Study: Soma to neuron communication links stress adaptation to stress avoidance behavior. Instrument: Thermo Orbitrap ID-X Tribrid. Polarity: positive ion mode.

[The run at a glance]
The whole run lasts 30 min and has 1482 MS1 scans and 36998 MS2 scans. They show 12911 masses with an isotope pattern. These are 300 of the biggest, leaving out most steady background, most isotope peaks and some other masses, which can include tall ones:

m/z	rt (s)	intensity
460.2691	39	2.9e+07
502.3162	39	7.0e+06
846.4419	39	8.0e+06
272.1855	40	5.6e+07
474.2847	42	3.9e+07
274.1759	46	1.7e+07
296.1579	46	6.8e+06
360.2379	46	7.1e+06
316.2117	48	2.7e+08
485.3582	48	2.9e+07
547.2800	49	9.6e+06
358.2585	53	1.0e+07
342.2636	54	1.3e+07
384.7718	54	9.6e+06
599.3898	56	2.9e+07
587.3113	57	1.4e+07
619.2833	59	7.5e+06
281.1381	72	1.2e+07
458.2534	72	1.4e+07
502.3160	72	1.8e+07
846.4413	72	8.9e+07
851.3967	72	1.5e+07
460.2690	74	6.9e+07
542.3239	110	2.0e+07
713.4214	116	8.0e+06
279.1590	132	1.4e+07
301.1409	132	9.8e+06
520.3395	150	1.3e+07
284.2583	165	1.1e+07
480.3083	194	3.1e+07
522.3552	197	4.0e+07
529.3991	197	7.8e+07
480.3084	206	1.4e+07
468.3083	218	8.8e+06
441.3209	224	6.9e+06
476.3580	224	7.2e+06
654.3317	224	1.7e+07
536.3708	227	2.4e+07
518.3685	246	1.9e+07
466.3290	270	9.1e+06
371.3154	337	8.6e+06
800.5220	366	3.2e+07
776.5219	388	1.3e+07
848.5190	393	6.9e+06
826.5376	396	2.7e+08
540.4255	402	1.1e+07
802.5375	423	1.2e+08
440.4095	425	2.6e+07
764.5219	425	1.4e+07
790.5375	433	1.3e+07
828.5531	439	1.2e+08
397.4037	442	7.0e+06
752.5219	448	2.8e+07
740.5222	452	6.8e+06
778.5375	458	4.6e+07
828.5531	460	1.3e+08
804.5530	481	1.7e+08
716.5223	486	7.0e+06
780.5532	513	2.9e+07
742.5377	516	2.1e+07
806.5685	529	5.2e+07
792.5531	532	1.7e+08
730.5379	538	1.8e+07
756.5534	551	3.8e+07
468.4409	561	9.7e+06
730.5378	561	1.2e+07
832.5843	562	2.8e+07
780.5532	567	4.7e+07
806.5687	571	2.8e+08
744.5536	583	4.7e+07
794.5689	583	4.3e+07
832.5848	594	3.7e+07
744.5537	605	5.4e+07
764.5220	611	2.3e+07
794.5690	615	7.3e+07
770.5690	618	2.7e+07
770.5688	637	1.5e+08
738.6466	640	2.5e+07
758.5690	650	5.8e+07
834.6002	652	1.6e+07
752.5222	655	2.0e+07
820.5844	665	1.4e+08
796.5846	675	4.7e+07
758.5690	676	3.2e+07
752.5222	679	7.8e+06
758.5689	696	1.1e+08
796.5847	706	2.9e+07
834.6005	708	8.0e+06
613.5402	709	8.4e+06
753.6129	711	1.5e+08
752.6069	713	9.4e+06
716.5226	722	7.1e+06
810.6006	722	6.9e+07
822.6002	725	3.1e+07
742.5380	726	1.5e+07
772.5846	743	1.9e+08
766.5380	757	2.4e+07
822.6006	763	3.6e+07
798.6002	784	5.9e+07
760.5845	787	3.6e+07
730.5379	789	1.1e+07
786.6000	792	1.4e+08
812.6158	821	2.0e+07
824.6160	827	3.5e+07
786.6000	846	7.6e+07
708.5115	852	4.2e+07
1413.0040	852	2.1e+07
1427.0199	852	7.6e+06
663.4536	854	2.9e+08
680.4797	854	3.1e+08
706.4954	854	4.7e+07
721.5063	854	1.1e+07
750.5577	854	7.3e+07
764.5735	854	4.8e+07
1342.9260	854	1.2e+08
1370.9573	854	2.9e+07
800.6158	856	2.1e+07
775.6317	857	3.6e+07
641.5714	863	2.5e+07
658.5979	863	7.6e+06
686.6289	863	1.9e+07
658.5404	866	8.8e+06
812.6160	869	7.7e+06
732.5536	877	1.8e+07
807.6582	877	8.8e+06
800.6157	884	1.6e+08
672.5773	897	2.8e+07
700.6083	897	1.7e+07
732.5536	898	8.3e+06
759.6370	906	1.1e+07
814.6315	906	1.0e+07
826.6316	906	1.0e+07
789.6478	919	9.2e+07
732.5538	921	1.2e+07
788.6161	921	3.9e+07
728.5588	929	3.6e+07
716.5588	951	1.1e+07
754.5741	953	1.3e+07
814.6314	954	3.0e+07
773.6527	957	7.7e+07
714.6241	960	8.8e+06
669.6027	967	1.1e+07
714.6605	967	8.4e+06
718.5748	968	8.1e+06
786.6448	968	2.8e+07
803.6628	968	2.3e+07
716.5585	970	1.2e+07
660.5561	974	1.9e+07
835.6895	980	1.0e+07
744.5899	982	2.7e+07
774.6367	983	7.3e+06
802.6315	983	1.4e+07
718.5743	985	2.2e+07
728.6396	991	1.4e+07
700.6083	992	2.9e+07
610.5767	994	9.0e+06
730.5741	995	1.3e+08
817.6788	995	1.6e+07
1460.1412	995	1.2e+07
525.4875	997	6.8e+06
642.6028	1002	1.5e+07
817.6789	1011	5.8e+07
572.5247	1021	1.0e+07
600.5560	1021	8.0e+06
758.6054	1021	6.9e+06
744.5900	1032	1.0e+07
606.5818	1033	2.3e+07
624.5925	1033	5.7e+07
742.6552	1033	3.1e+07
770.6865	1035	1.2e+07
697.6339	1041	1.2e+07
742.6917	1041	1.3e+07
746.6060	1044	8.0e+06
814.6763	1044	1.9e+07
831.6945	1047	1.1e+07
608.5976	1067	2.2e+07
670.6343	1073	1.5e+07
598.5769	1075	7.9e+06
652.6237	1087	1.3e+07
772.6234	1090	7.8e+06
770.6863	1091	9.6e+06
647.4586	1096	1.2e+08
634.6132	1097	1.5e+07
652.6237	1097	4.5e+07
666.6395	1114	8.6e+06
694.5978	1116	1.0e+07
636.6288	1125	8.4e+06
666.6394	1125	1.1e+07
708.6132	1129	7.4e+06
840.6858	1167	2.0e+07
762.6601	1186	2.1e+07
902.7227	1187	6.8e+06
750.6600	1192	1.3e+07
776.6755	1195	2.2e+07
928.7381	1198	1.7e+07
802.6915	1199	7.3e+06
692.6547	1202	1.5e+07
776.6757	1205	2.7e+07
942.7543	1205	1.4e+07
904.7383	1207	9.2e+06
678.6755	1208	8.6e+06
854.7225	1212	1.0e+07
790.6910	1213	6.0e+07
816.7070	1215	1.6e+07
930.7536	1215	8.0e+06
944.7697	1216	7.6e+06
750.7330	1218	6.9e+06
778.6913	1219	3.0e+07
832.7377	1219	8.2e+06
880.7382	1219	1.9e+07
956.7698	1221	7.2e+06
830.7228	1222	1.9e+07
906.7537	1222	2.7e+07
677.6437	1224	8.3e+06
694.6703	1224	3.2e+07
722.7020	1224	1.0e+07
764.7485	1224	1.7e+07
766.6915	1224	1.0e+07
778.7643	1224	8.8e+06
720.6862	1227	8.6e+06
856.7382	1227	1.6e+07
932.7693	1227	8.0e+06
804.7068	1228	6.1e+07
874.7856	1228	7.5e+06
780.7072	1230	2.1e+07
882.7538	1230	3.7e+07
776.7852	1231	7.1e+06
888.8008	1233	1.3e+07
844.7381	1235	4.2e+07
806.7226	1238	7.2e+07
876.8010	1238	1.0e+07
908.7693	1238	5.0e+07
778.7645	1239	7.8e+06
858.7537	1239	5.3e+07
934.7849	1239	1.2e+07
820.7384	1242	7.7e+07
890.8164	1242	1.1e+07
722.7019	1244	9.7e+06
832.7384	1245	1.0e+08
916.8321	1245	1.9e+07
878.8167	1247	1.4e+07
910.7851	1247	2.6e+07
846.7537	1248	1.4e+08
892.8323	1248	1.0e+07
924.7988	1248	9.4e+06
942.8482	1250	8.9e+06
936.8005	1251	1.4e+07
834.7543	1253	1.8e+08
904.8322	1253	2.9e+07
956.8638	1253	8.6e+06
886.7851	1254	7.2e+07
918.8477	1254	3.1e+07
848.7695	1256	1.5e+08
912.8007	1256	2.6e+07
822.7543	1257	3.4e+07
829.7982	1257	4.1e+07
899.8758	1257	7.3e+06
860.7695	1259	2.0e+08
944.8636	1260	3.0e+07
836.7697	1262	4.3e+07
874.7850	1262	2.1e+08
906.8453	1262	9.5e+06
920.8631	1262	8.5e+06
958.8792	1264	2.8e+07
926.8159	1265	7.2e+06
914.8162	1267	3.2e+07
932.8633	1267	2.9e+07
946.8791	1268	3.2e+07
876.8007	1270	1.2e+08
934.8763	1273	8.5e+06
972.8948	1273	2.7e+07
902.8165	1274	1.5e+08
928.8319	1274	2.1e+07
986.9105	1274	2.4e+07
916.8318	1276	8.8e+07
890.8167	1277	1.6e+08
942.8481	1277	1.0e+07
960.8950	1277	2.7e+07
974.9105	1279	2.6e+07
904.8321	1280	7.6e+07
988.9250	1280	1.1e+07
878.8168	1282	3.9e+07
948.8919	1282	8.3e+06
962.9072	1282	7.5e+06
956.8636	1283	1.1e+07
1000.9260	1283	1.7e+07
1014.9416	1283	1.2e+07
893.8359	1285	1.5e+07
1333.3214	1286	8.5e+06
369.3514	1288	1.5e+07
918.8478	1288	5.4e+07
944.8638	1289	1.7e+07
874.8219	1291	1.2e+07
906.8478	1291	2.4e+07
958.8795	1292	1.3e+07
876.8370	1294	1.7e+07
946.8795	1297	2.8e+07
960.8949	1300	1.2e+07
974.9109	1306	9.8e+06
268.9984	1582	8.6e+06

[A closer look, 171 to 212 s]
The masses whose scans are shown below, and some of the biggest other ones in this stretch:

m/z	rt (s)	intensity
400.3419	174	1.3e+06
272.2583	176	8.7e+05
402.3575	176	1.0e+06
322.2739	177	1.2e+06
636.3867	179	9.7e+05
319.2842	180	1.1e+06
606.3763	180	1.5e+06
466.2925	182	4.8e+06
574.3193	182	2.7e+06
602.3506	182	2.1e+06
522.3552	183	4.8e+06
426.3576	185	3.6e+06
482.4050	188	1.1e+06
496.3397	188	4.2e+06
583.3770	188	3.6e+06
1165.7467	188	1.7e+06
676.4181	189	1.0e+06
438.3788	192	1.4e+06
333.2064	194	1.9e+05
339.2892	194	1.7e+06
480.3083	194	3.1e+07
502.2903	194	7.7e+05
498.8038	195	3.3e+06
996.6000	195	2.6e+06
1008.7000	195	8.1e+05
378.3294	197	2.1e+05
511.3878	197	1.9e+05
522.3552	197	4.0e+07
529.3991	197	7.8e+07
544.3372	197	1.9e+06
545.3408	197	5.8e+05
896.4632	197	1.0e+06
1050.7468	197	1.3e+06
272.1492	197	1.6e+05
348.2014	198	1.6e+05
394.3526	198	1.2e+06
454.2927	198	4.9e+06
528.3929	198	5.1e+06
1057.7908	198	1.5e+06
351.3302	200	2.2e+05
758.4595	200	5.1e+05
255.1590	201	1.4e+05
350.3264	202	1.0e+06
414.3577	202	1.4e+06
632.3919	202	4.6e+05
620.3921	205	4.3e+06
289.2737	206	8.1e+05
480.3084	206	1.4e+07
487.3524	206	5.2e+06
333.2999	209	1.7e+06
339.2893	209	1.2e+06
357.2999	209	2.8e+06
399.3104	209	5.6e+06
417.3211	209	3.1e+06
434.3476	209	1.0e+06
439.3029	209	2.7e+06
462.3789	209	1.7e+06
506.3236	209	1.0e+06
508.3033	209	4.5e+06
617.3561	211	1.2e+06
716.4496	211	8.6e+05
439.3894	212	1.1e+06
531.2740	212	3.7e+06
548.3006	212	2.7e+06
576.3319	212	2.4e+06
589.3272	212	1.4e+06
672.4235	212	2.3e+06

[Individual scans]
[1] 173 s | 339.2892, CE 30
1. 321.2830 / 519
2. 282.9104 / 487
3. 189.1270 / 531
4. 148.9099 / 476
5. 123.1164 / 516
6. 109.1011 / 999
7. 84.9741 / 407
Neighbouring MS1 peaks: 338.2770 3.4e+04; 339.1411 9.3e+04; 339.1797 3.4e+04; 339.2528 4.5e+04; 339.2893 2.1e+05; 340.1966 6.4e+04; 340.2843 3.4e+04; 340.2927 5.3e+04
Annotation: Tentative composition C21H39O3+. May be an in-source fragment.

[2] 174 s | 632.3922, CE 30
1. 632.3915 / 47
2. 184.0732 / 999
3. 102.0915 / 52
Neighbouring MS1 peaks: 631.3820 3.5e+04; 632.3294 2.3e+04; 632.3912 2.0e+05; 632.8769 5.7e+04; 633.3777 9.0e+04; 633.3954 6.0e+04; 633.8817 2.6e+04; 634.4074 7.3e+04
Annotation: Ion formula C32H59NO9P+; adduct and structure open. Likely class: Glycerophospholipids. A better scan would help confirm this.
Peaks:
632.3915 precursor
184.0732 C5H15NO4P+
102.0915 C5H12NO+

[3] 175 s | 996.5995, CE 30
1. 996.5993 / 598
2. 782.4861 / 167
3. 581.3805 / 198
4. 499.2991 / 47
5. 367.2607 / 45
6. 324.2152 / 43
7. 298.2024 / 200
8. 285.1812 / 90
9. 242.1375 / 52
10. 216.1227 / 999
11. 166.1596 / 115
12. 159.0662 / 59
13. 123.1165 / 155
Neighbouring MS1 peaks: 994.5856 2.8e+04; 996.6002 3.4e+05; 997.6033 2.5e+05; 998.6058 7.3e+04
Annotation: Low-mass fragments fit 159.0662 C8H7N4+, 123.1165 C9H15+.

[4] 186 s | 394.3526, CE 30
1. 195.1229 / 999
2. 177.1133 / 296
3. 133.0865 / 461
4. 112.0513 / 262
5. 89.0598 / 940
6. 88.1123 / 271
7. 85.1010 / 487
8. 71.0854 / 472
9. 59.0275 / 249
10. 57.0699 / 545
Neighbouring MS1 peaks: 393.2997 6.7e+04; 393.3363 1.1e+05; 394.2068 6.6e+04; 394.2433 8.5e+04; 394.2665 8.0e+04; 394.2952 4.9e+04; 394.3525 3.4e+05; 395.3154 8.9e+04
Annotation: Ion formula C21H48NO5+; adduct and structure open. Likely class: Organooxygen compounds.
Peaks:
195.1229 C8H19O5+
85.1010 C6H13+
71.0854 C5H11+
57.0699 C4H9+

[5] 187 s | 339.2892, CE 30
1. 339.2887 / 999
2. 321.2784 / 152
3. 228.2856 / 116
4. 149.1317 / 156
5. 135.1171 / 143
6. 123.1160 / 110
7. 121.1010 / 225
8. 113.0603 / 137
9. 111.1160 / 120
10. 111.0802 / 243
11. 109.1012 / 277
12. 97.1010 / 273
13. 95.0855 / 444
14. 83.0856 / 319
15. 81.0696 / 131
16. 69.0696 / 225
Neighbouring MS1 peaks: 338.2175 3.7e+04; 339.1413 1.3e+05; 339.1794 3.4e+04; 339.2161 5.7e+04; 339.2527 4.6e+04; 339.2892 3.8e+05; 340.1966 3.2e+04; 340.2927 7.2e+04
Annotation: Ion formula C21H39O3+; adduct and structure open.
Peaks:
339.2887 precursor
321.2784 C21H37O2+ loss of H2O
149.1317 C11H17+
135.1171 C10H15+
123.1160 C9H15+
121.1010 C9H13+
113.0603 C6H9O2+
111.1160 C8H15+
111.0802 C7H11O+
109.1012 C8H13+
97.1010 C7H13+
95.0855 C7H11+
83.0856 C6H11+
81.0696 C6H9+
69.0696 C5H9+

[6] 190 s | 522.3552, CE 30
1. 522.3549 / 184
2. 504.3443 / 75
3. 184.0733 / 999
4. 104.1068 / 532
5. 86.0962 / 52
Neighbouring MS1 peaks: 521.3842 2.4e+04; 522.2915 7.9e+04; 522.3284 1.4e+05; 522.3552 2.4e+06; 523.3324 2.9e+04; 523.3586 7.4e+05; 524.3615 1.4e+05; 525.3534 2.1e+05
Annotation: LPC 18:1, C26H52NO7P, [M+H]+; lysophosphatidylcholine by its class-specific fragments.
Peaks:
522.3549 precursor
504.3443 C26H51NO6P+ loss of H2O
184.0733 C5H15NO4P+
104.1068 C5H14NO+
86.0962 C5H12N+

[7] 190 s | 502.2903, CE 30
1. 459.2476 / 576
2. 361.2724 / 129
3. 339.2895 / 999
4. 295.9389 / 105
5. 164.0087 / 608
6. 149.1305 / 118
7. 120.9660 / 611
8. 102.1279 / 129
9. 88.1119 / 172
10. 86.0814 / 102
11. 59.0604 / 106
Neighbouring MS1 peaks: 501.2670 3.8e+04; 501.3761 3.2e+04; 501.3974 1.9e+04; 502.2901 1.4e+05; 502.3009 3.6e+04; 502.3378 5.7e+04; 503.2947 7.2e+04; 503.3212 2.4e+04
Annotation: C23H46NNaO7P+; most likely C23H46NO7P as [M+Na]+. No structure assigned. Likely class: Glycerophospholipids.
Peaks:
459.2476 C21H41NaO7P+ loss of C2H5N
339.2895 C21H39O3+
164.0087 C2H8NNaO4P+
102.1279 C6H16N+
88.1119 C5H14N+

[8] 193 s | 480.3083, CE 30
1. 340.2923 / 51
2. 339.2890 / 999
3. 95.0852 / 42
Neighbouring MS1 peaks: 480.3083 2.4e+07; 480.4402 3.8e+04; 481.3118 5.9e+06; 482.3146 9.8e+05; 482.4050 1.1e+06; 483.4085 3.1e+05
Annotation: Comes out with scan 7, and together they fit one molecule, C23H46NO7P, as [M+Na]+ there and [M+H]+ here. LPE 18:1, C23H46NO7P, [M+H]+; lysophosphatidylethanolamine by its class-specific fragments.
Peaks:
339.2890 C21H39O3+
95.0852 C7H11+

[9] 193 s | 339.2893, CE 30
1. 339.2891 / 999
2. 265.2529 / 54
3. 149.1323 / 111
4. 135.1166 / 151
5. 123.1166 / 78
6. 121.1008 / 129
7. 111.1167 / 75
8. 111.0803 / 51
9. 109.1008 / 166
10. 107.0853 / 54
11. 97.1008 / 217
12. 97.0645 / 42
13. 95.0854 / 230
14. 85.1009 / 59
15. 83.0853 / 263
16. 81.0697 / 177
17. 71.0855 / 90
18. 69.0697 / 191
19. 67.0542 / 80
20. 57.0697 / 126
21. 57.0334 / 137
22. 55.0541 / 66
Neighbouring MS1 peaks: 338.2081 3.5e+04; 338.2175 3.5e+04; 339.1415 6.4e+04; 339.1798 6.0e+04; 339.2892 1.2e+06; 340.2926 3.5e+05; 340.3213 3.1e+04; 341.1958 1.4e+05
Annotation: Appears at about the same time as scan 8, which has this ion among its fragments, so it may be a piece formed before the scan. Without that clue: Ion formula C21H39O3+; adduct and structure open. Likely class: Glycerolipids.
Peaks:
339.2891 precursor
265.2529 C18H33O+ loss of C3H6O2
149.1323 C11H17+
135.1166 C10H15+
123.1166 C9H15+
121.1008 C9H13+
111.1167 C8H15+
111.0803 C7H11O+
109.1008 C8H13+
107.0853 C8H11+
97.1008 C7H13+
97.0645 C6H9O+
95.0854 C7H11+
85.1009 C6H13+
83.0853 C6H11+
81.0697 C6H9+
71.0855 C5H11+
69.0697 C5H9+
67.0542 C5H7+
57.0697 C4H9+
57.0334 C3H5O+
55.0541 C4H7+

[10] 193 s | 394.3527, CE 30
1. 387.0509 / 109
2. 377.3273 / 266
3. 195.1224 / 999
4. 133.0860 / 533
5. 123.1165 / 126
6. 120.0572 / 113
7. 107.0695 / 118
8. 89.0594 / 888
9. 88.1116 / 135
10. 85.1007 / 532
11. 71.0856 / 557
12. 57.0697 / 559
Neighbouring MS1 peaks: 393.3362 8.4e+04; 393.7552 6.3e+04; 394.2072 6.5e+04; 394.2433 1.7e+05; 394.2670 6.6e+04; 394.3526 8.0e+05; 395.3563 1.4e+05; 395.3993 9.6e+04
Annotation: C21H48NO5+; most likely C21H44O5 as [M+NH4]+. No structure assigned. Likely class: Organooxygen compounds.
Peaks:
195.1224 C8H19O5+
123.1165 C9H15+
107.0695 C4H11O3+
85.1007 C6H13+
71.0856 C5H11+
57.0697 C4H9+

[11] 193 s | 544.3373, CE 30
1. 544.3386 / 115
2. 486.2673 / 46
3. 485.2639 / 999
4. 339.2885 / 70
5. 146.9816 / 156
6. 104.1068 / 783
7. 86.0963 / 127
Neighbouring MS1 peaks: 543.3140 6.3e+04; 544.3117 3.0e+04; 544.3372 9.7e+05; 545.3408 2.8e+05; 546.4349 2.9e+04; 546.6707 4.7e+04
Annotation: Elutes with scan 6, and together they fit one molecule, C26H52NO7P, as [M+H]+ there and [M+Na]+ here. [M+Na]+ of LPC 18:1, C26H52NO7P; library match, given at the level the spectrum supports.
Peaks:
544.3386 precursor
485.2639 C23H43NaO7P+ loss of C3H9N
339.2885 C21H39O3+
146.9816 C2H5NaO4P+
104.1068 C5H14NO+
86.0963 C5H12N+

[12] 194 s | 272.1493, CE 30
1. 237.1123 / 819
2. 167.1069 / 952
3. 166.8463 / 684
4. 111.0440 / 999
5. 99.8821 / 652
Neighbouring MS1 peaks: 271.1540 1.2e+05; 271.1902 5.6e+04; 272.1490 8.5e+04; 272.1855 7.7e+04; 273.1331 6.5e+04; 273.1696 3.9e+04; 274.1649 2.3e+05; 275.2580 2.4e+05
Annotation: C13H22NO5+; most likely C13H18O5 as [M+NH4]+. No structure assigned. A better scan would help confirm this.
Peaks:
237.1123 C13H17O4+ loss of H2O + NH3
167.1069 C10H15O2+
111.0440 C6H7O2+

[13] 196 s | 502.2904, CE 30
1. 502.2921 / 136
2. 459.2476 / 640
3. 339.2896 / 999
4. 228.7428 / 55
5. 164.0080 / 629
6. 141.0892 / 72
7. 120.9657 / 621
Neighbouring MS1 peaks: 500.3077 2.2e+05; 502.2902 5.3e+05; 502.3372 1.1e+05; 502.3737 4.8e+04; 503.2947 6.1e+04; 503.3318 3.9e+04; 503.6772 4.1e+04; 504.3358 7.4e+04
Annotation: Comes out with scan 8, and together they fit one molecule, C23H46NO7P, as [M+H]+ there and [M+Na]+ here. That would make the ion C23H46NNaO7P+.
Peaks:
502.2921 precursor
459.2476 C21H41NaO7P+ loss of C2H5N
339.2896 C21H39O3+
164.0080 C2H8NNaO4P+
141.0892 C6H14NaO2+

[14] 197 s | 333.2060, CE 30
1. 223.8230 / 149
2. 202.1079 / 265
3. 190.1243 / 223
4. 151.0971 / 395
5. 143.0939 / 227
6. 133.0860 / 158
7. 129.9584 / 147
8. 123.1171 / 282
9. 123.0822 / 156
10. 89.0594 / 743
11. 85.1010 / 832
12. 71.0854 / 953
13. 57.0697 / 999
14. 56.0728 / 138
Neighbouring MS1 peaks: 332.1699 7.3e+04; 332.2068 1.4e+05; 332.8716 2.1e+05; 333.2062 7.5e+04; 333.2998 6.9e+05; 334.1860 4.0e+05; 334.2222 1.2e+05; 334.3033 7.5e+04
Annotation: Ion formula C20H29O4+; adduct and structure open. A better scan would help confirm this. The spectrum may be mixed.
Peaks:
151.0971 C6H15O4+
123.1171 C9H15+
85.1010 C6H13+
71.0854 C5H11+
57.0697 C4H9+

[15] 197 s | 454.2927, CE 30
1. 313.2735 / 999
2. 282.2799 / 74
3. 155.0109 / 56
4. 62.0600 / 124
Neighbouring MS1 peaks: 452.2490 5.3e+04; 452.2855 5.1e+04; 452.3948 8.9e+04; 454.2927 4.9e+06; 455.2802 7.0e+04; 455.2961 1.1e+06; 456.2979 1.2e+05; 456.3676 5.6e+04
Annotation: [M+H]+ of LPE 16:0, C21H44NO7P (rule-based lipid annotation). The spectrum gives chain length, not branching or attachment site.
Peaks:
313.2735 C19H37O3+
155.0109 C3H8O5P+
62.0600 C2H8NO+

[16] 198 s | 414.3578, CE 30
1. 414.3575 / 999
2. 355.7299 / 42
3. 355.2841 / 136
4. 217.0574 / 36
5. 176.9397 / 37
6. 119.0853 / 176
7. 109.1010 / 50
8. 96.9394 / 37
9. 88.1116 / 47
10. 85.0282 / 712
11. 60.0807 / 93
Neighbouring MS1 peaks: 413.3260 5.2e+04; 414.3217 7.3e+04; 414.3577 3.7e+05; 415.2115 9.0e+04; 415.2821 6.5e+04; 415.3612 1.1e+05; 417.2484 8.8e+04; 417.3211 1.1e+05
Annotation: [M+H]+ of CAR 17:0, C24H47NO4 (rule-based lipid annotation).
Peaks:
414.3575 precursor
355.2841 C21H39O4+ loss of C3H9N
119.0853 C9H11+
109.1010 C8H13+
88.1116 C5H14N+
85.0282 C4H5O2+
60.0807 C3H10N+

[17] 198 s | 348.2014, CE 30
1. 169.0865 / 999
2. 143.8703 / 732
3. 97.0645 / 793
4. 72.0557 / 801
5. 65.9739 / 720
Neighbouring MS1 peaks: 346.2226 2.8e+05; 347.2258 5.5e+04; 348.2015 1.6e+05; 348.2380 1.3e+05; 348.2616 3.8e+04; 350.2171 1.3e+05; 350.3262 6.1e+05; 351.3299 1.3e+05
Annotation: Tentative composition C16H30NO7+. Another ion of the same compound would help confirm this. The spectrum may be mixed.

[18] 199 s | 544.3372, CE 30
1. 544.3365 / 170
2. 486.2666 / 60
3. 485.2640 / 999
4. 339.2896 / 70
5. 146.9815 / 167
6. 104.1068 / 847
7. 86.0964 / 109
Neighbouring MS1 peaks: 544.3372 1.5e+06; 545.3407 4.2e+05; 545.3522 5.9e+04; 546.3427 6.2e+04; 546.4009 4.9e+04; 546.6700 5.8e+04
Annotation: Appears at about the same time as scan 6, and together they fit one molecule, C26H52NO7P, as [M+H]+ there and [M+Na]+ here. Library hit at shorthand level: LPC 18:1 | C26H52NO7P | [M+Na]+. The chain is known only by its carbons and double bonds. Belongs to lysophosphatidylcholine.
Peaks:
544.3365 precursor
485.2640 C23H43NaO7P+ loss of C3H9N
339.2896 C21H39O3+
146.9815 C2H5NaO4P+
104.1068 C5H14NO+
86.0964 C5H12N+

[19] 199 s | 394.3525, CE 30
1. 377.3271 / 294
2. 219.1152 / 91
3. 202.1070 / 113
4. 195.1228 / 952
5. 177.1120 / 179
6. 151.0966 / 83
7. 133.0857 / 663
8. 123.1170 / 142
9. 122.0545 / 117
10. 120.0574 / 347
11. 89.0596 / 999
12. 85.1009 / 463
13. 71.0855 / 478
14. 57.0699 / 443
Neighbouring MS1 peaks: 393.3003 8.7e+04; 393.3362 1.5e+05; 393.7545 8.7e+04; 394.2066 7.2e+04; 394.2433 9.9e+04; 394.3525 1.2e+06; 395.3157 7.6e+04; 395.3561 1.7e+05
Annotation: C21H48NO5+; most likely C21H44O5 as [M+NH4]+. No structure assigned. Likely class: Organooxygen compounds.
Peaks:
195.1228 C8H19O5+
151.0966 C6H15O4+
123.1170 C9H15+
85.1009 C6H13+
71.0855 C5H11+
57.0699 C4H9+

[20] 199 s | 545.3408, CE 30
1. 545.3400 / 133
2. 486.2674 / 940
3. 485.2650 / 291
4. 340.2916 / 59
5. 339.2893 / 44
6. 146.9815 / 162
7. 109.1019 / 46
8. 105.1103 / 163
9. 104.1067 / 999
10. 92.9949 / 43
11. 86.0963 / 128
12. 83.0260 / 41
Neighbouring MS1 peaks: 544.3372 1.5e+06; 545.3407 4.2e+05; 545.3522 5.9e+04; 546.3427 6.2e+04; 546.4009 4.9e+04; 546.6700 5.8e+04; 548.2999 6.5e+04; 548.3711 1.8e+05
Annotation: Tentative composition C26H52NNaO7P+. What was isolated is the M+1 isotope of that ion.

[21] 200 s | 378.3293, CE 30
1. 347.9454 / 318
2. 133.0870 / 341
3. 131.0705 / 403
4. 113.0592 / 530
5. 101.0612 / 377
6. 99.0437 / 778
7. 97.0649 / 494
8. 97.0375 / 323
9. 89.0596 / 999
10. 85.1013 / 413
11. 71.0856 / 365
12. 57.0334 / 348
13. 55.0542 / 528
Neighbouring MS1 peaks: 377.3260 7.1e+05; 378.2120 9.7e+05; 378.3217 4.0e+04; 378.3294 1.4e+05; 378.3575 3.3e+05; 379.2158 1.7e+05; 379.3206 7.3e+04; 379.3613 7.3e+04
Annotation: C21H45O5+; most likely C21H44O5 as [M+H]+. No structure assigned. Likely class: Organooxygen compounds. What was isolated is the M+1 isotope of that ion. The spectrum may be mixed.

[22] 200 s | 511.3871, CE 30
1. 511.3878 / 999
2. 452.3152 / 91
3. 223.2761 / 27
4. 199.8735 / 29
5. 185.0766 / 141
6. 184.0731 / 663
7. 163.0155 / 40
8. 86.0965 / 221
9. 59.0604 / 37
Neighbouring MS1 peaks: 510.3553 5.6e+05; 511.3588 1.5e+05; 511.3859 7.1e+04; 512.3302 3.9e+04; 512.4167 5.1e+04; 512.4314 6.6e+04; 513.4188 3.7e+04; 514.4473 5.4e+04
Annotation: Low-mass fragments fit 86.0965 C5H12N+, 59.0604 C2H7N2+. The spectrum may be mixed.

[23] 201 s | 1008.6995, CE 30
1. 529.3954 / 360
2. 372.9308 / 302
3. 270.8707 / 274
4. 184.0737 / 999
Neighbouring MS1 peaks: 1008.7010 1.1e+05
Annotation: Probably LPC 16:0, C24H50NO7P, as [2M+NH4]+. Another ion of the same compound would help confirm this.
Peaks:
184.0737 C5H15NO4P+

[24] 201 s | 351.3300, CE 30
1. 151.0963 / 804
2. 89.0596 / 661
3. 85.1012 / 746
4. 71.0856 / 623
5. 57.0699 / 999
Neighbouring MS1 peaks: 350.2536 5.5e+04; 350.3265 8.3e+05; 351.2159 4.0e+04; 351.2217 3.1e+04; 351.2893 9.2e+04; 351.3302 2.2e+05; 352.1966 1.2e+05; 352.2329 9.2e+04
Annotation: Tentative composition C19H44NO4+. Likely class: Organooxygen compounds. What was isolated is the M+1 isotope of that ion.

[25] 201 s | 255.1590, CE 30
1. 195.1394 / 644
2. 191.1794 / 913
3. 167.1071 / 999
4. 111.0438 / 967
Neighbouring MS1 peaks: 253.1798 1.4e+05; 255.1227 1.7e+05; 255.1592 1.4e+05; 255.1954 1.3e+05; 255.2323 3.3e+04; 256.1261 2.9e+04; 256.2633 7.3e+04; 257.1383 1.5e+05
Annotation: Tentative composition C14H23O4+. A better scan would help confirm this. The spectrum may be mixed.
Peaks:
167.1071 C10H15O2+ loss of C4H8O2
111.0438 C6H7O2+

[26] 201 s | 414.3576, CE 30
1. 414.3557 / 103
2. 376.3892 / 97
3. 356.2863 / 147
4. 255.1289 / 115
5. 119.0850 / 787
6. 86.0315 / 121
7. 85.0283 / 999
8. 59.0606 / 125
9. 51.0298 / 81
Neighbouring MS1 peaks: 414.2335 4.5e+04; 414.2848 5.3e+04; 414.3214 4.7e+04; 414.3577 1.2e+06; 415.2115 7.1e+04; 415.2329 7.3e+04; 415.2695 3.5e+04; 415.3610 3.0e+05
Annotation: Ion formula C24H48NO4+; adduct and structure open. Likely class: Fatty Acyls. A better scan would help confirm this.
Peaks:
414.3557 precursor
119.0850 C9H11+
85.0283 C4H5O2+

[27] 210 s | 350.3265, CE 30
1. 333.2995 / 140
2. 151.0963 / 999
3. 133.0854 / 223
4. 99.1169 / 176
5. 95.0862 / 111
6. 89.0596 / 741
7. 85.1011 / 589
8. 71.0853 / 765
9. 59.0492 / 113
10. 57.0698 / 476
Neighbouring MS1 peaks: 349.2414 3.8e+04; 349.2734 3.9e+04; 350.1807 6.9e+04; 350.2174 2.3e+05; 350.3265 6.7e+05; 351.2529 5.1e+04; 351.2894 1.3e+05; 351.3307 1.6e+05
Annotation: [M+NH4]+ of C19H40O4; a weak lead is 2-[2-(2-tridecoxyethoxy)ethoxy]ethanol, CCCCCCCCCCCCCOCCOCCOCCO or something close to it. Likely class: Organooxygen compounds.
Peaks:
333.2995 C19H41O4+ loss of NH3
151.0963 C6H15O4+
99.1169 C7H15+
95.0862 C7H11+
85.1011 C6H13+
71.0853 C5H11+
59.0492 C3H7O+
57.0698 C4H9+

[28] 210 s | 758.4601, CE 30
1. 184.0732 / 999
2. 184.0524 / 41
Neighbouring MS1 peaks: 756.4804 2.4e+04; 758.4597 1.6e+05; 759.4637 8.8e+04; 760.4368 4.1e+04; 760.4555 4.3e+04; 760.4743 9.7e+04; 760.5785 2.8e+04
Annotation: Formula candidates: C40H69ClNO10+, score 0.09.

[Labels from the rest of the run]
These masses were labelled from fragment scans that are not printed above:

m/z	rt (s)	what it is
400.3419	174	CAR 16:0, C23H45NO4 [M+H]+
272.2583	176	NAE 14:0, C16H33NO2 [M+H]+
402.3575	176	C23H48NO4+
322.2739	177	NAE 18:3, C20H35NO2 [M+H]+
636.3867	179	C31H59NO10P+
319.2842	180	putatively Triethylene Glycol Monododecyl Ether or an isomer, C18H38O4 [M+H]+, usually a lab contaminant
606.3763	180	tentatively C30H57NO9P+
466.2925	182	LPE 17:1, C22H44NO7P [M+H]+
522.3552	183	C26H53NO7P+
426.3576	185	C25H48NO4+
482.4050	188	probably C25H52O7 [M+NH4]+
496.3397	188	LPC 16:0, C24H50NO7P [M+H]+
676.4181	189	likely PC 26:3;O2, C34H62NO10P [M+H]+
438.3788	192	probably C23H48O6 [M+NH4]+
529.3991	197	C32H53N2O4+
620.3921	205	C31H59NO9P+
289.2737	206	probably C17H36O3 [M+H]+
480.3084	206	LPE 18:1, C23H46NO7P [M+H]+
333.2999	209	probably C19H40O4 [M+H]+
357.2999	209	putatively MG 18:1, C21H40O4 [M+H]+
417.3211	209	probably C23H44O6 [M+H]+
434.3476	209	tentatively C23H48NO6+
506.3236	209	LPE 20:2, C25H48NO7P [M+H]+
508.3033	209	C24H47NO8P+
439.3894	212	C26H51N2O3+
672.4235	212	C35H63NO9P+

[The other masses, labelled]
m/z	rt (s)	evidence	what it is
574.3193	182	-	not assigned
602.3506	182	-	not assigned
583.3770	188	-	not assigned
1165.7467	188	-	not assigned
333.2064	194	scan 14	probably C20H29O4+ (the spectrum may be mixed)
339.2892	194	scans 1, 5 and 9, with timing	C21H39O3+, probably an in-source fragment of the molecule that gives 480.3083 (LPE 18:1)
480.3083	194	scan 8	LPE 18:1, C23H46NO7P [M+H]+
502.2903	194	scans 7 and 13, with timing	probably [M+Na]+ of the molecule that gives 480.3083 (LPE 18:1)
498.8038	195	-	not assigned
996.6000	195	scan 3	not assigned
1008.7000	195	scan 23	likely LPC 16:0, C24H50NO7P [2M+NH4]+
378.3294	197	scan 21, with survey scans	probably an isotope peak of 377.3261
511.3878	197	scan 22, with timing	probably [M+H-H2O]+ of the molecule that gives 529.3991 (C32H52N2O4)
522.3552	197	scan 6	LPC 18:1, C26H52NO7P [M+H]+
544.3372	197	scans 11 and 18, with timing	probably [M+Na]+ of the molecule that gives 522.3552 (LPC 18:1)
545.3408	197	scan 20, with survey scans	probably an isotope peak of 544.3372
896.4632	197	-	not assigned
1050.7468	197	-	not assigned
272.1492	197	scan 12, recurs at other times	probably C13H18O5 [M+NH4]+ (perhaps background, or a peak's tail)
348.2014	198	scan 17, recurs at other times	tentatively C16H30NO7+ (the spectrum may be mixed) (perhaps background, or a peak's tail)
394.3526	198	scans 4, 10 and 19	probably C21H44O5 [M+NH4]+
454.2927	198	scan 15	LPE 16:0, C21H44NO7P [M+H]+
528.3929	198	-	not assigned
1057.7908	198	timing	probably [2M+H]+ of the molecule that gives 529.3991 (C32H52N2O4)
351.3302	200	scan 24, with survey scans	probably an isotope peak of 350.3264
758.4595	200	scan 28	not assigned
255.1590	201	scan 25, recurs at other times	tentatively C14H23O4+ (the spectrum may be mixed) (perhaps background, or a peak's tail)
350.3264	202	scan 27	tentatively 2-[2-(2-tridecoxyethoxy)ethoxy]ethanol or an isomer, C19H40O4 [M+NH4]+, usually a lab contaminant
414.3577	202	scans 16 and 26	CAR 17:0, C24H47NO4 [M+H]+
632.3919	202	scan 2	probably C32H59NO9P+
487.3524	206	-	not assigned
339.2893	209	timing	probably [M+H-H2O]+ of the molecule that gives 357.2999 (putatively MG 18:1)
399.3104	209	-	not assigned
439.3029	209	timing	probably [M+Na]+ of the molecule that gives 417.3211 (C23H44O6)
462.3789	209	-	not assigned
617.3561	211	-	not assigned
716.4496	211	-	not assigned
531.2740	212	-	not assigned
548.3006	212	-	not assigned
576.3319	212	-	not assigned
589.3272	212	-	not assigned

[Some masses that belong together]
- At 194 s, 3 masses probably come from one molecule, LPE 18:1 (C23H46NO7P): 480.3083 [M+H]+, 502.2903 [M+Na]+ and 339.2892 fragment.
- At 197 s, 2 masses probably come from one molecule, LPC 18:1 (C26H52NO7P): 522.3552 [M+H]+ and 544.3372 [M+Na]+.
- At 197 s, 3 masses probably come from one molecule, C32H52N2O4: 529.3991 [M+H]+, 511.3878 [M+H-H2O]+ and 1057.7908 [2M+H]+.
- At 209 s, 2 masses probably come from one molecule, putatively MG 18:1 (C21H40O4): 357.2999 [M+H]+ and 339.2893 [M+H-H2O]+.
- At 209 s, 2 masses probably come from one molecule, C23H44O6: 417.3211 [M+H]+ and 439.3029 [M+Na]+.